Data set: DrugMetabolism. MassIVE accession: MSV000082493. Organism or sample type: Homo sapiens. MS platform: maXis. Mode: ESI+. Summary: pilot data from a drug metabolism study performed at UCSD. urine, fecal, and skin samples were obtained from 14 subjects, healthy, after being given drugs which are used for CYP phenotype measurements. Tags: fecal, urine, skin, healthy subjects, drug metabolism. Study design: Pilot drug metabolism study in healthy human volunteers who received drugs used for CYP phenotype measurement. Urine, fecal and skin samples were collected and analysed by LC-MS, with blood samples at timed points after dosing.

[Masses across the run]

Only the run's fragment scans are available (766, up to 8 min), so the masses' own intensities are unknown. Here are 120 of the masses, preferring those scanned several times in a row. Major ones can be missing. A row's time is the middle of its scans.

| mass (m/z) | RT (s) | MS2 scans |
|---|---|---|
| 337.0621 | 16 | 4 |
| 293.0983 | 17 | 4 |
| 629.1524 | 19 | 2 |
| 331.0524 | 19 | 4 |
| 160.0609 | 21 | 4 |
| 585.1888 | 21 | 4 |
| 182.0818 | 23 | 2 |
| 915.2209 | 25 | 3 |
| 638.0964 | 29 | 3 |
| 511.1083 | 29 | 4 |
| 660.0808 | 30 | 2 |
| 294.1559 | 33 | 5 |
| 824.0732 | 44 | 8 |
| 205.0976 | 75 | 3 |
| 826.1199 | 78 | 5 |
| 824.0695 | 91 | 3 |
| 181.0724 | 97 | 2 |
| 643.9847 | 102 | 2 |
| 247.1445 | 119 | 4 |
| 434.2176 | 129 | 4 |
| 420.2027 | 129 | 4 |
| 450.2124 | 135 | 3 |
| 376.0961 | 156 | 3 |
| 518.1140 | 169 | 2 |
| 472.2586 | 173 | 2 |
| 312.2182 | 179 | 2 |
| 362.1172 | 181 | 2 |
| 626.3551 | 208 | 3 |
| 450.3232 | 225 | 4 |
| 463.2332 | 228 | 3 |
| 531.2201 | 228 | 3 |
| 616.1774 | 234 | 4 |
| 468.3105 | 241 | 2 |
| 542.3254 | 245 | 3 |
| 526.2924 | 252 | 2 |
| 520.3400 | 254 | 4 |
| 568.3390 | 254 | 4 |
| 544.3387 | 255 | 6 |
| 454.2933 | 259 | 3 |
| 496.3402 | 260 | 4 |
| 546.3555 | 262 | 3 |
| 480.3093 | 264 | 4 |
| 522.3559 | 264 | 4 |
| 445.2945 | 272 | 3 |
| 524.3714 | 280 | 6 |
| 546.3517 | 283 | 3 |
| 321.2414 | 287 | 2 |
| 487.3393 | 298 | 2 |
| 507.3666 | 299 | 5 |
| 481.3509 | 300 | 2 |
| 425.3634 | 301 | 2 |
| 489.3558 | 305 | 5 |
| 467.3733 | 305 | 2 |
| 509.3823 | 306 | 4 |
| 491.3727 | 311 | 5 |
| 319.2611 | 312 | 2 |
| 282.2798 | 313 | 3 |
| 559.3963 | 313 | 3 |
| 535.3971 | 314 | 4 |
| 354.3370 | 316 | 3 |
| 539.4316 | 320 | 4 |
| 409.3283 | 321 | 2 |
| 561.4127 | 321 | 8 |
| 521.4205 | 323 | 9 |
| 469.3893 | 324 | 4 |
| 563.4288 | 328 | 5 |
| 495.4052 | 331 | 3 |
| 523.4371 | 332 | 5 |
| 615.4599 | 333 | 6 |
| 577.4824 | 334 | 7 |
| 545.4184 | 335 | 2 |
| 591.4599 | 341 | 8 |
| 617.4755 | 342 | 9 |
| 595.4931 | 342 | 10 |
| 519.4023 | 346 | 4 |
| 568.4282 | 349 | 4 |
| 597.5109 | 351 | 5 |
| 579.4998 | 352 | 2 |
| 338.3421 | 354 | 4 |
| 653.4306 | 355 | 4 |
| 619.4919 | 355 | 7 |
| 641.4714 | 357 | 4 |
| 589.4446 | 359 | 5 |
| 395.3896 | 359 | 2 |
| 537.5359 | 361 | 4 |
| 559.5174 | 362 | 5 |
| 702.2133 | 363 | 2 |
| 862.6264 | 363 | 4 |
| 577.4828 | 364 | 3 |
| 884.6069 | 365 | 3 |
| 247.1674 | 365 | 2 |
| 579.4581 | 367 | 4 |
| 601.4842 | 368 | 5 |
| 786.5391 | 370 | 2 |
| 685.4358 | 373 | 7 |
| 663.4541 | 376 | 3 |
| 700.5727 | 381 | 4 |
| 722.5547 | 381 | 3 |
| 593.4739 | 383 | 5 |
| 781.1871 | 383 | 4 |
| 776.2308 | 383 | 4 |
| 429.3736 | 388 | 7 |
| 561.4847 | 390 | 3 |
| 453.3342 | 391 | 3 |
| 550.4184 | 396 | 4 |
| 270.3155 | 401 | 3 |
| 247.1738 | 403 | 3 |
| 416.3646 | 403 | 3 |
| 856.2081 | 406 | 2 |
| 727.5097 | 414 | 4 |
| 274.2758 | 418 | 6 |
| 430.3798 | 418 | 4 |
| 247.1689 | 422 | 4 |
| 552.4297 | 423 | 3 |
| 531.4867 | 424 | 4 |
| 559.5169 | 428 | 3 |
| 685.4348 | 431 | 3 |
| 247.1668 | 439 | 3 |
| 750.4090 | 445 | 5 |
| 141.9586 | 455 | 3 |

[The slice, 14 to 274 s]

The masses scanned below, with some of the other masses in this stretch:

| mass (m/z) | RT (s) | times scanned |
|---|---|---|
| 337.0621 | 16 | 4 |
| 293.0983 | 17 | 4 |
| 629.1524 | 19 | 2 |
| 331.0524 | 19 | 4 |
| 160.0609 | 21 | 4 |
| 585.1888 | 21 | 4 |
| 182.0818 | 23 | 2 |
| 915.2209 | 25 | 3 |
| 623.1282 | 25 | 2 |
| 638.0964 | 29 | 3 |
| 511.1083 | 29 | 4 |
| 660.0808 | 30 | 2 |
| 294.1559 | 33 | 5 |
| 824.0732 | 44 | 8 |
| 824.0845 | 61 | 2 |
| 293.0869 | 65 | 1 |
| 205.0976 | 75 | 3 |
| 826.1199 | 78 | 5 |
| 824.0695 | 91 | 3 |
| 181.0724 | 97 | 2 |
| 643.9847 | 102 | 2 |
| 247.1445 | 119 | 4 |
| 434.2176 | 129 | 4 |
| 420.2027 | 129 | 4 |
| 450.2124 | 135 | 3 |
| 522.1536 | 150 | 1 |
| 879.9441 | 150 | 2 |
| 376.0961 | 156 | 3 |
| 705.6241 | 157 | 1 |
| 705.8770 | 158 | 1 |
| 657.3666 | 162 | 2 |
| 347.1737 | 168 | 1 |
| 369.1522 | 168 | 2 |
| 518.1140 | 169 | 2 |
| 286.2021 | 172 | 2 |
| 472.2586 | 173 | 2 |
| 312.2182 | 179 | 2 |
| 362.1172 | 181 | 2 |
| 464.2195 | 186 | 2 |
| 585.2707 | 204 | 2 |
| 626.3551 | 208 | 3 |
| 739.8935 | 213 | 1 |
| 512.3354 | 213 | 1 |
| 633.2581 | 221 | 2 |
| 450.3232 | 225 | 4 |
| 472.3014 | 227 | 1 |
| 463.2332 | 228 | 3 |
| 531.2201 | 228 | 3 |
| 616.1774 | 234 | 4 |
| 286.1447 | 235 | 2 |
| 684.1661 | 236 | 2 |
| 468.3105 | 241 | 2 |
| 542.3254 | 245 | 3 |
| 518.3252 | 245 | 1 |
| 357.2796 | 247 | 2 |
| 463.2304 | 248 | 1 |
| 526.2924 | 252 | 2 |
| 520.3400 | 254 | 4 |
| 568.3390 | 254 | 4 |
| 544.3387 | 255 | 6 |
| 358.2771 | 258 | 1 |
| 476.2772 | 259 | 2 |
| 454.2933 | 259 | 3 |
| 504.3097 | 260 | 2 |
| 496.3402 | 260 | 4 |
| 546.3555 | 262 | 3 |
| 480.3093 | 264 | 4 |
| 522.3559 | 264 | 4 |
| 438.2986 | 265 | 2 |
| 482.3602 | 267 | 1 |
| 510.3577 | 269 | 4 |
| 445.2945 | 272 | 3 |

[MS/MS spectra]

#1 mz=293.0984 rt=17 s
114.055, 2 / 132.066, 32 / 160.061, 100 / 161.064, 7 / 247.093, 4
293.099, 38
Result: C10H16N2O8, seen as [M+H]+. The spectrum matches EDTA, O=C(O)CN(CCN(CC(=O)O)CC(=O)O)CC(=O)O (MSI level 2).
Assigned peaks:
114.055 = C5H8NO2+
132.066 = C5H10NO3+
160.061 = C6H10NO4+ (piece *CCN(CC(=O)O)CC(=O)O)
247.093 = C9H15N2O6+
293.099 = precursor

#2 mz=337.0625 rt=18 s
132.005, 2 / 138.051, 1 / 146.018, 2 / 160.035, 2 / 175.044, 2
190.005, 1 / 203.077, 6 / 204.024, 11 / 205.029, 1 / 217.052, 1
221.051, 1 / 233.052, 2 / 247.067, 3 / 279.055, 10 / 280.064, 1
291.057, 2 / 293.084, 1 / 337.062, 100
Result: Elutes with scan 1, and together they fit one molecule, C10H16N2O8, as [M+H]+ there and [M+2Na-H]+ here. From this scan alone: Best ion formula, uncertain: C10H9N8O6+. A better scan would help confirm this.

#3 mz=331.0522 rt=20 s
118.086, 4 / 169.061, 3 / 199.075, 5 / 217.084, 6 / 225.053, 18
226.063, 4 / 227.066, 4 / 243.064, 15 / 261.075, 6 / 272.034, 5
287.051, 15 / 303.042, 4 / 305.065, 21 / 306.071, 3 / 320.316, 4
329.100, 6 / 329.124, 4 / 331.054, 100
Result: Appears at about the same time as scan 1, and together they fit one molecule, C10H16N2O8, as [M+H]+ there and [M+K]+ here. From this scan alone: Small ions: 169.061 C7H9N2O3+, 118.086 C5H12NO2+.

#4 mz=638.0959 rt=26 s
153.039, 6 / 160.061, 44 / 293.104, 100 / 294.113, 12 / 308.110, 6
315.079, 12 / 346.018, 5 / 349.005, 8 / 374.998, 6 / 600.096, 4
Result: Tentative formulas, best first: C26H24NO18+, score 0.10.

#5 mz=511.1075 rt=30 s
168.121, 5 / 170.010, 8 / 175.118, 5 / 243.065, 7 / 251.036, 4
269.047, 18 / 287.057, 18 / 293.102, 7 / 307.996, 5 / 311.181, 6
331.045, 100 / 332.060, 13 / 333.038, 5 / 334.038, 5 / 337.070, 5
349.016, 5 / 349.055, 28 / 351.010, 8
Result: Best ion formula, uncertain: C22H23O14+. (p = 0.65).
Assigned peaks:
243.065 = C14H11O4+
293.102 = C15H17O6+
331.045 = C16H11O8+
337.070 = C19H13O6+
349.055 = C16H13O9+

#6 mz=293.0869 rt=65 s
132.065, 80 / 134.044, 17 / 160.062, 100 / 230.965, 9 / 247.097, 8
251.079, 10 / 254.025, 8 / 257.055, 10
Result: Small ions: 132.065 C5H10NO3+. Tentative formulas, best first: C12H13N4O5+, score 0.10.

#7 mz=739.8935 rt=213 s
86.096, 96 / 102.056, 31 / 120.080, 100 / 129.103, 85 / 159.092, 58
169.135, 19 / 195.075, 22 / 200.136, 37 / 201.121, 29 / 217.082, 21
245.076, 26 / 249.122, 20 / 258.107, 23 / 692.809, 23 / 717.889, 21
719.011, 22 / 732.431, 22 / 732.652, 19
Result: Small ions: 159.092 C10H11N2+, 102.056 C4H8NO2+, 86.096 C5H12N+.

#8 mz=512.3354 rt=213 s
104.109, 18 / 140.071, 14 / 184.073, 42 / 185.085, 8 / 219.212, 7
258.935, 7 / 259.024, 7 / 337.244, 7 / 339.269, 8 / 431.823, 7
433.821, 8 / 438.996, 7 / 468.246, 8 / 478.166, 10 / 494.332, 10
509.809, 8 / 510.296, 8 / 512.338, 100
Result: Best ion formula, uncertain: C24H51NO8P+.

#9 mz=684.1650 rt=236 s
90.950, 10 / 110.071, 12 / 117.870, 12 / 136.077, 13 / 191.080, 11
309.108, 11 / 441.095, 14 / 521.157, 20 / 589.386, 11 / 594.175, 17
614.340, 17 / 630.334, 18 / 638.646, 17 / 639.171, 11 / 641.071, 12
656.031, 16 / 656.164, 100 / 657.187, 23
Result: Small ions: 136.077 C8H10NO+, 110.071 C5H8N3+.

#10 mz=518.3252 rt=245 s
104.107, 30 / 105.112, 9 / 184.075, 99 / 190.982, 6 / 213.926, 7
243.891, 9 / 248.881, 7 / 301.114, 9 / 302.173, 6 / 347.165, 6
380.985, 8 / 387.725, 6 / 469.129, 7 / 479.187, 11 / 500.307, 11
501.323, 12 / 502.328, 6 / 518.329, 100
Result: Small ions: 104.107 C5H14NO+. Tentative formulas, best first: C24H50NNaO7P+, score 0.10.

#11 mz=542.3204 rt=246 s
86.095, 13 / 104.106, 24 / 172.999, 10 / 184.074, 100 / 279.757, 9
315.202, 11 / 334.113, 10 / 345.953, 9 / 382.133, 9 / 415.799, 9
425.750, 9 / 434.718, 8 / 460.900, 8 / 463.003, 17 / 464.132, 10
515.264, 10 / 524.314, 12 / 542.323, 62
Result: Best ion formula, uncertain: C26H50NNaO7P+. (p = 0.58).
Assigned peaks:
104.106 = C5H14NO+
524.314 = C26H48NNaO6P+
542.323 = precursor

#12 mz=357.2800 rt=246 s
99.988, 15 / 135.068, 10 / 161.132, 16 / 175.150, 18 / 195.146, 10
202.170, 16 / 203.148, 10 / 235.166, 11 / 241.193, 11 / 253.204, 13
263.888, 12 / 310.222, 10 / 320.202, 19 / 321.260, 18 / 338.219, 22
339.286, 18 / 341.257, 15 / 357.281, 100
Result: Ion formula C24H37O2+; adduct and structure open. A better scan would help confirm this.

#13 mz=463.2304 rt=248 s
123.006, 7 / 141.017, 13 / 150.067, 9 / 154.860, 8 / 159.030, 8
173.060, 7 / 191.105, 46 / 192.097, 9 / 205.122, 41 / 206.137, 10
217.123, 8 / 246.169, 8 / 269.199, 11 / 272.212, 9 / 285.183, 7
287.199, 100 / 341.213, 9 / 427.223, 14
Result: Best ion formula, uncertain: C25H35O8+. A better scan would help confirm this. (p = 0.56).
Assigned peaks:
159.030 = C6H7O5+
173.060 = C11H9O2+
205.122 = C13H17O2+
217.123 = C14H17O2+
285.183 = C19H25O2+
287.199 = C19H27O2+
341.213 = C22H29O3+

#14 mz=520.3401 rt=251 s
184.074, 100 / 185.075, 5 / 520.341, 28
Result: Probably LPC 18:2, C26H50NO7P, as [M+H]+. (p = 0.84).
Assigned peaks:
184.074 = C5H15NO4P+
520.341 = precursor

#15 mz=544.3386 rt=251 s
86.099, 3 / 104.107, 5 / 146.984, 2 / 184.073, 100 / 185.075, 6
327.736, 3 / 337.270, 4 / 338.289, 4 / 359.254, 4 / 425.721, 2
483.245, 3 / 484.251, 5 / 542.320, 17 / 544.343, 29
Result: A weak lead: LPC 20:4, C28H50NO7P, [M+H]+. A better scan would help confirm this. (p = 0.53).
Assigned peaks:
104.107 = C5H14NO+
184.073 = C5H15NO4P+
544.343 = precursor

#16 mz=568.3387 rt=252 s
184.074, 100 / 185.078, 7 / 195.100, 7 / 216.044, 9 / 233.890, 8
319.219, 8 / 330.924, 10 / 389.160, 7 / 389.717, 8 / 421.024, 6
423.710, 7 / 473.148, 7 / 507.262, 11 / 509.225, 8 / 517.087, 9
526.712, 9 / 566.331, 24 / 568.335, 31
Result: A weak lead: LPC 22:6, C30H50NO7P, [M+H]+. (p = 0.60).
Assigned peaks:
184.074 = C5H15NO4P+

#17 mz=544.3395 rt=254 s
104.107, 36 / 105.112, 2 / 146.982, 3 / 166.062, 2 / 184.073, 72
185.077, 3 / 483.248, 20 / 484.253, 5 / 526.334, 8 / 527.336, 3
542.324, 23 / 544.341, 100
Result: Probably LPC 20:4, C28H50NO7P, as [M+H]+. (p = 0.72).
Assigned peaks:
104.107 = C5H14NO+
184.073 = C5H15NO4P+
544.341 = precursor

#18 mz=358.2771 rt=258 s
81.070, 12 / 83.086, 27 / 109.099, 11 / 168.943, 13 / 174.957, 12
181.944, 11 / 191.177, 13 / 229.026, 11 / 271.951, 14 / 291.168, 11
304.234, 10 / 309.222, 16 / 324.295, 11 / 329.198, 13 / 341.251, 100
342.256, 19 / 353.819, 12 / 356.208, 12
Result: Best ion formula, uncertain: C20H40NO2S+.

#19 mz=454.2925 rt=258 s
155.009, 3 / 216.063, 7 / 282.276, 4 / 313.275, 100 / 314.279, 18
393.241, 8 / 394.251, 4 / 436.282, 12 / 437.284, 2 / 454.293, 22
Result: Level 3: LPE 16:0 | C21H44NO7P | [M+H]+.
Assigned peaks:
216.063 = C5H15NO6P+
313.275 = C19H37O3+
393.241 = C19H38O6P+
436.282 = C21H43NO6P+
454.293 = precursor

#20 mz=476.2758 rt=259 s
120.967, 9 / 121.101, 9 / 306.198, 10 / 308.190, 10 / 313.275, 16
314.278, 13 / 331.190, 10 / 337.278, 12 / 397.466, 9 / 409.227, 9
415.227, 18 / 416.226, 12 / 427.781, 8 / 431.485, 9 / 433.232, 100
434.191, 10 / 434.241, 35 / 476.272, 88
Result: Comes out with scan 19, and together they fit one molecule, C21H44NO7P, as [M+H]+ there and [M+Na]+ here. A weak lead: LPE 16:0, C21H44NO7P, [M+Na]+. (p = 0.51).
Assigned peaks:
121.101 = C9H13+
313.275 = C19H37O3+
433.232 = C19H39NaO7P+
476.272 = precursor

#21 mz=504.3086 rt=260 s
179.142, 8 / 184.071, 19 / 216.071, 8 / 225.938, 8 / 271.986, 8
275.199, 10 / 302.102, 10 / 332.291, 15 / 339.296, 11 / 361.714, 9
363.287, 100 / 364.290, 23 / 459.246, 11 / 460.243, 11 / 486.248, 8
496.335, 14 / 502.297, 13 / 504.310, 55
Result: Best ion formula, uncertain: C25H47NO7P+. (p = 0.88).
Assigned peaks:
275.199 = C18H27O2+
363.287 = C23H39O3+
504.310 = precursor

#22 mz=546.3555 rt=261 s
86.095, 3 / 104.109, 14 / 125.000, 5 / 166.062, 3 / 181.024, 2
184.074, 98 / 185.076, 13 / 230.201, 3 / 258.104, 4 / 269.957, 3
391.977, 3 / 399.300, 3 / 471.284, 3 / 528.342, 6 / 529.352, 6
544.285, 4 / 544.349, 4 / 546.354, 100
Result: A weak lead: LPC 20:3, C28H52NO7P, [M+H]+. (p = 0.69).
Assigned peaks:
125.000 = C2H6O4P+
184.074 = C5H15NO4P+
528.342 = C28H51NO6P+
546.354 = precursor

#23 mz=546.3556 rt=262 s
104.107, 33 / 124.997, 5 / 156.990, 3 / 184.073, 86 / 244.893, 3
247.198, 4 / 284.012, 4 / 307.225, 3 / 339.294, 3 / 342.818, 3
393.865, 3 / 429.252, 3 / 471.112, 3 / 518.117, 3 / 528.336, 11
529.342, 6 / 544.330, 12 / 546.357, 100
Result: Ion formula C28H53NO7P+; adduct and structure open. A better scan would help confirm this. (p = 0.93).
Assigned peaks:
104.107 = C5H14NO+
184.073 = C5H15NO4P+
546.357 = precursor

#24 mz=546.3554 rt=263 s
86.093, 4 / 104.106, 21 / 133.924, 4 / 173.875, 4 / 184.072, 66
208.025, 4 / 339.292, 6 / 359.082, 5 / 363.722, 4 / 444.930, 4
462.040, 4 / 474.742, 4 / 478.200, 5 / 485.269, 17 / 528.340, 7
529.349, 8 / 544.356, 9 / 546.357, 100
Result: Probably LPC 20:3, C28H52NO7P, as [M+H]+. (p = 0.74).
Assigned peaks:
104.106 = C5H14NO+
184.072 = C5H15NO4P+
339.292 = C21H39O3+
546.357 = precursor

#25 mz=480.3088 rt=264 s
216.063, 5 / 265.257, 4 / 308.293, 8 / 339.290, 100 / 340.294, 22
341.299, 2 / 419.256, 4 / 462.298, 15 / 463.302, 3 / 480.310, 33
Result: Fragments are those of a lysophosphatidylethanolamine. Mass fits LPE 18:1, C23H46NO7P, as [M+H]+.
Assigned peaks:
216.063 = C5H15NO6P+
308.293 = C20H38NO+
339.290 = C21H39O3+
462.298 = C23H45NO6P+
480.310 = precursor

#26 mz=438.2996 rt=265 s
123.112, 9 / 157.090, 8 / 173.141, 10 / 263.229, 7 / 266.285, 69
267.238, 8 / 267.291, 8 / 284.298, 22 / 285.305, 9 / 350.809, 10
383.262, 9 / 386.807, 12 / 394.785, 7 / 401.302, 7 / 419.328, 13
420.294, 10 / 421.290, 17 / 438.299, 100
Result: Best ion formula, uncertain: C21H45NO6P+.

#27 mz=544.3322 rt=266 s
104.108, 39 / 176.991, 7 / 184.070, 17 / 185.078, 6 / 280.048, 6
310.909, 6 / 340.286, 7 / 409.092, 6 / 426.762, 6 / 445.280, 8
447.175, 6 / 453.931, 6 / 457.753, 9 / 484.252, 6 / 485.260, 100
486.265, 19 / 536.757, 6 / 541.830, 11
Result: Mass differences fit C3H9N to 485.260. Small ions: 104.108 C5H14NO+.

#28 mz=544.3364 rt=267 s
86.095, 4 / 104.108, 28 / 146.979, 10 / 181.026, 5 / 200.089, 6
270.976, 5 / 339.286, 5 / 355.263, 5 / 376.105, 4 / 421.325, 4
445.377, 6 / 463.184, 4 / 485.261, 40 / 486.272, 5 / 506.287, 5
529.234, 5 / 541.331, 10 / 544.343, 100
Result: Mass differences fit C3H9N to 485.261. Small ions: 104.108 C5H14NO+. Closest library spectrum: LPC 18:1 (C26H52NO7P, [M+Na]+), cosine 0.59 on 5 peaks; too weak to name it.

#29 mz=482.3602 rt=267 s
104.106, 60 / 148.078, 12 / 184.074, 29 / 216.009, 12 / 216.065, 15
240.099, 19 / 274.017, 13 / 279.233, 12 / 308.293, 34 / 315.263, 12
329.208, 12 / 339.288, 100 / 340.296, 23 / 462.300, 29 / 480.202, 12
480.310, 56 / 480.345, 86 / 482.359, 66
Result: Probably LPC O-16:0, C24H52NO6P, as [M+H]+.

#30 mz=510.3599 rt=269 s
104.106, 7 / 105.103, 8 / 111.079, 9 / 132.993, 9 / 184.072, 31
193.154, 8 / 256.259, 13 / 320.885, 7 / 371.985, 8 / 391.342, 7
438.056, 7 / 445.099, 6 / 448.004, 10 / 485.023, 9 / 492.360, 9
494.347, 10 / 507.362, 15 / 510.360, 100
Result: Small ions: 105.103 C4H13N2O+, 104.106 C5H14NO+.

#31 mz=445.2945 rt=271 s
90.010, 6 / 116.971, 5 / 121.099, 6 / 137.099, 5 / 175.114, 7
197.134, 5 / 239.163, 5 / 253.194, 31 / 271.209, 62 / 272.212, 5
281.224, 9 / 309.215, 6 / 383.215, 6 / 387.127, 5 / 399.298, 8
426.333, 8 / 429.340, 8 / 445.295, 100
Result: Best ion formula, uncertain: C27H41O5+.

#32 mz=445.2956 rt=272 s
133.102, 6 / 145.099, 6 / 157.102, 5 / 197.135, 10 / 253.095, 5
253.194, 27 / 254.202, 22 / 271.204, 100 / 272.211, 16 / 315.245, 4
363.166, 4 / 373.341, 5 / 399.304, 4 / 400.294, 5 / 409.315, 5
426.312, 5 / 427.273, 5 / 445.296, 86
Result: Likely formula C27H40O5 ([M+H]+, ion C27H41O5+). (p = 0.77). Likely class: Steroids and steroid derivatives.
Assigned peaks:
133.102 = C10H13+
157.102 = C12H13+
253.194 = C19H25+
254.202 = C19H26+•
271.204 = C19H27O+
445.296 = precursor
Structure candidates for C27H40O5 [M+H]+, most likely first:
CC12CCC3C(CC=C4CC(OC(=O)CCCCCCC(=O)O)CCC43C)C1CCC2=O 0.28
other 0.72

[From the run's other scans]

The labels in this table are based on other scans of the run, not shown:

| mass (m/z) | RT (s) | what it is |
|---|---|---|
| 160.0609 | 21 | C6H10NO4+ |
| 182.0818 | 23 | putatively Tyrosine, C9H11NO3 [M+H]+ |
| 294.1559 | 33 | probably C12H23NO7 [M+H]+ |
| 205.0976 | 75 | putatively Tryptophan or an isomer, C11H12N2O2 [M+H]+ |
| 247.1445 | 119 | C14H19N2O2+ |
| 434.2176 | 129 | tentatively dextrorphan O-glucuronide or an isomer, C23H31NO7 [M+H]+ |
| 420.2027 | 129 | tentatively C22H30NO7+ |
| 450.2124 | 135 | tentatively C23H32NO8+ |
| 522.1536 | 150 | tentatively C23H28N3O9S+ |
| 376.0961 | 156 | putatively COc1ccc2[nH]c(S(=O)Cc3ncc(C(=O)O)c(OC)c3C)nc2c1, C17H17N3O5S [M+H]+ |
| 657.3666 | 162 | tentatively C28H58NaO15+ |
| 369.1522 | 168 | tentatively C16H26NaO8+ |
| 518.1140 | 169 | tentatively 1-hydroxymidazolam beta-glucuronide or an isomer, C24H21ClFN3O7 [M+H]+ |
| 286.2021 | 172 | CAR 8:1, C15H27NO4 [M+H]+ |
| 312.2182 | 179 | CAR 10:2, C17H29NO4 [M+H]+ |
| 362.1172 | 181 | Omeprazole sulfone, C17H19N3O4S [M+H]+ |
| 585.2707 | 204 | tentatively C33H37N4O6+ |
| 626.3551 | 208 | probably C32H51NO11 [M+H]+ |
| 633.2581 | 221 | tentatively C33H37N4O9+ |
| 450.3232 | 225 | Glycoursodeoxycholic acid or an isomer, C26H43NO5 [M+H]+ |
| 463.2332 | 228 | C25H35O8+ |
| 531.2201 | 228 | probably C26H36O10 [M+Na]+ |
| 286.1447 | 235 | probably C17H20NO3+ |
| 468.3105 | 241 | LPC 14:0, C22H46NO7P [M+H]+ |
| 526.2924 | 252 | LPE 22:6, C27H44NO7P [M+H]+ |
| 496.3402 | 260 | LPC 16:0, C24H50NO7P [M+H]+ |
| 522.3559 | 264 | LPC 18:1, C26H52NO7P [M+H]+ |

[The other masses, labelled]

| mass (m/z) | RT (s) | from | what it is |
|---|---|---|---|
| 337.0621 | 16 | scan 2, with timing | tentatively C10H9N8O6+, though it may just be [M+2Na-H]+ of the molecule that gives 293.0983 (putatively EDTA), usually a lab contaminant |
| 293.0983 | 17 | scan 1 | putatively EDTA, C10H16N2O8 [M+H]+, usually a lab contaminant |
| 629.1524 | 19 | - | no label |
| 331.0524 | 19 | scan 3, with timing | probably [M+K]+ of the molecule that gives 293.0983 (putatively EDTA), usually a lab contaminant |
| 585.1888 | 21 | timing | probably [2M+H]+ of the molecule that gives 293.0983 (putatively EDTA), usually a lab contaminant |
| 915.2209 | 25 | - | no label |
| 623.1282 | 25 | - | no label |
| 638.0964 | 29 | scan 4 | no label |
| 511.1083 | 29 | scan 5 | tentatively C22H23O14+ |
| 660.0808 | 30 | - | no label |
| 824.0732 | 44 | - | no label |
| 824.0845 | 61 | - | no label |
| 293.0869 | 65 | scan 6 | no label |
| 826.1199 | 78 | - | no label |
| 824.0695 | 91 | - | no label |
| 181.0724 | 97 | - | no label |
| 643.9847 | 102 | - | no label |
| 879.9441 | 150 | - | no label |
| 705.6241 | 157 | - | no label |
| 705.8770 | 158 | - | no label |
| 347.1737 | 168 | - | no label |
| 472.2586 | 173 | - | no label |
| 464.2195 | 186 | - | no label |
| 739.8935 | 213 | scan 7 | no label |
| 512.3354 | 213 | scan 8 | tentatively C24H51NO8P+ |
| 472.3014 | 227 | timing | probably [M+Na]+ of the molecule that gives 450.3232 (Glycoursodeoxycholic acid or an isomer) |
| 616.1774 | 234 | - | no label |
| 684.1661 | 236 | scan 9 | no label |
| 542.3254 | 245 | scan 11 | tentatively C26H50NNaO7P+ |
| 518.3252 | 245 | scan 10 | no label |
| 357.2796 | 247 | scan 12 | probably C24H37O2+ |
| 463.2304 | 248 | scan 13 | tentatively C25H35O8+ |
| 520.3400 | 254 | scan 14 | likely LPC 18:2, C26H50NO7P [M+H]+ |
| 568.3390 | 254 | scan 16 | tentatively LPC 22:6, C30H50NO7P [M+H]+ |
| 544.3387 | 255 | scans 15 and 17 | likely LPC 20:4, C28H50NO7P [M+H]+ |
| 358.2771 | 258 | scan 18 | tentatively C20H40NO2S+ |
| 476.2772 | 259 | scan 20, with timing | probably [M+Na]+ of the molecule that gives 454.2933 (LPE 16:0) |
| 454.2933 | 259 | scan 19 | LPE 16:0, C21H44NO7P [M+H]+ |
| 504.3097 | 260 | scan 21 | tentatively C25H47NO7P+ |
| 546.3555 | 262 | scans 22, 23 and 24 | likely LPC 20:3, C28H52NO7P [M+H]+ |
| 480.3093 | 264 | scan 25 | LPE 18:1, C23H46NO7P [M+H]+ |
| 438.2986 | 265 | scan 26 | tentatively C21H45NO6P+ |
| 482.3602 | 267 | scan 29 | likely LPC O-16:0, C24H52NO6P [M+H]+ |
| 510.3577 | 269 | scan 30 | no label |
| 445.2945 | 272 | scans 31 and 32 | probably C27H40O5 [M+H]+ |

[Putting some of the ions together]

- At 17 s, 3 masses probably come from one molecule, putatively EDTA (C10H16N2O8), usually a lab contaminant: 293.0983 [M+H]+, 331.0524 [M+K]+ and 585.1888 [2M+H]+.
- At 225 s, 2 masses probably come from one molecule, Glycoursodeoxycholic acid or an isomer (C26H43NO5): 450.3232 [M+H]+ and 472.3014 [M+Na]+.
- At 259 s, 2 masses probably come from one molecule, LPE 16:0 (C21H44NO7P): 454.2933 [M+H]+ and 476.2772 [M+Na]+.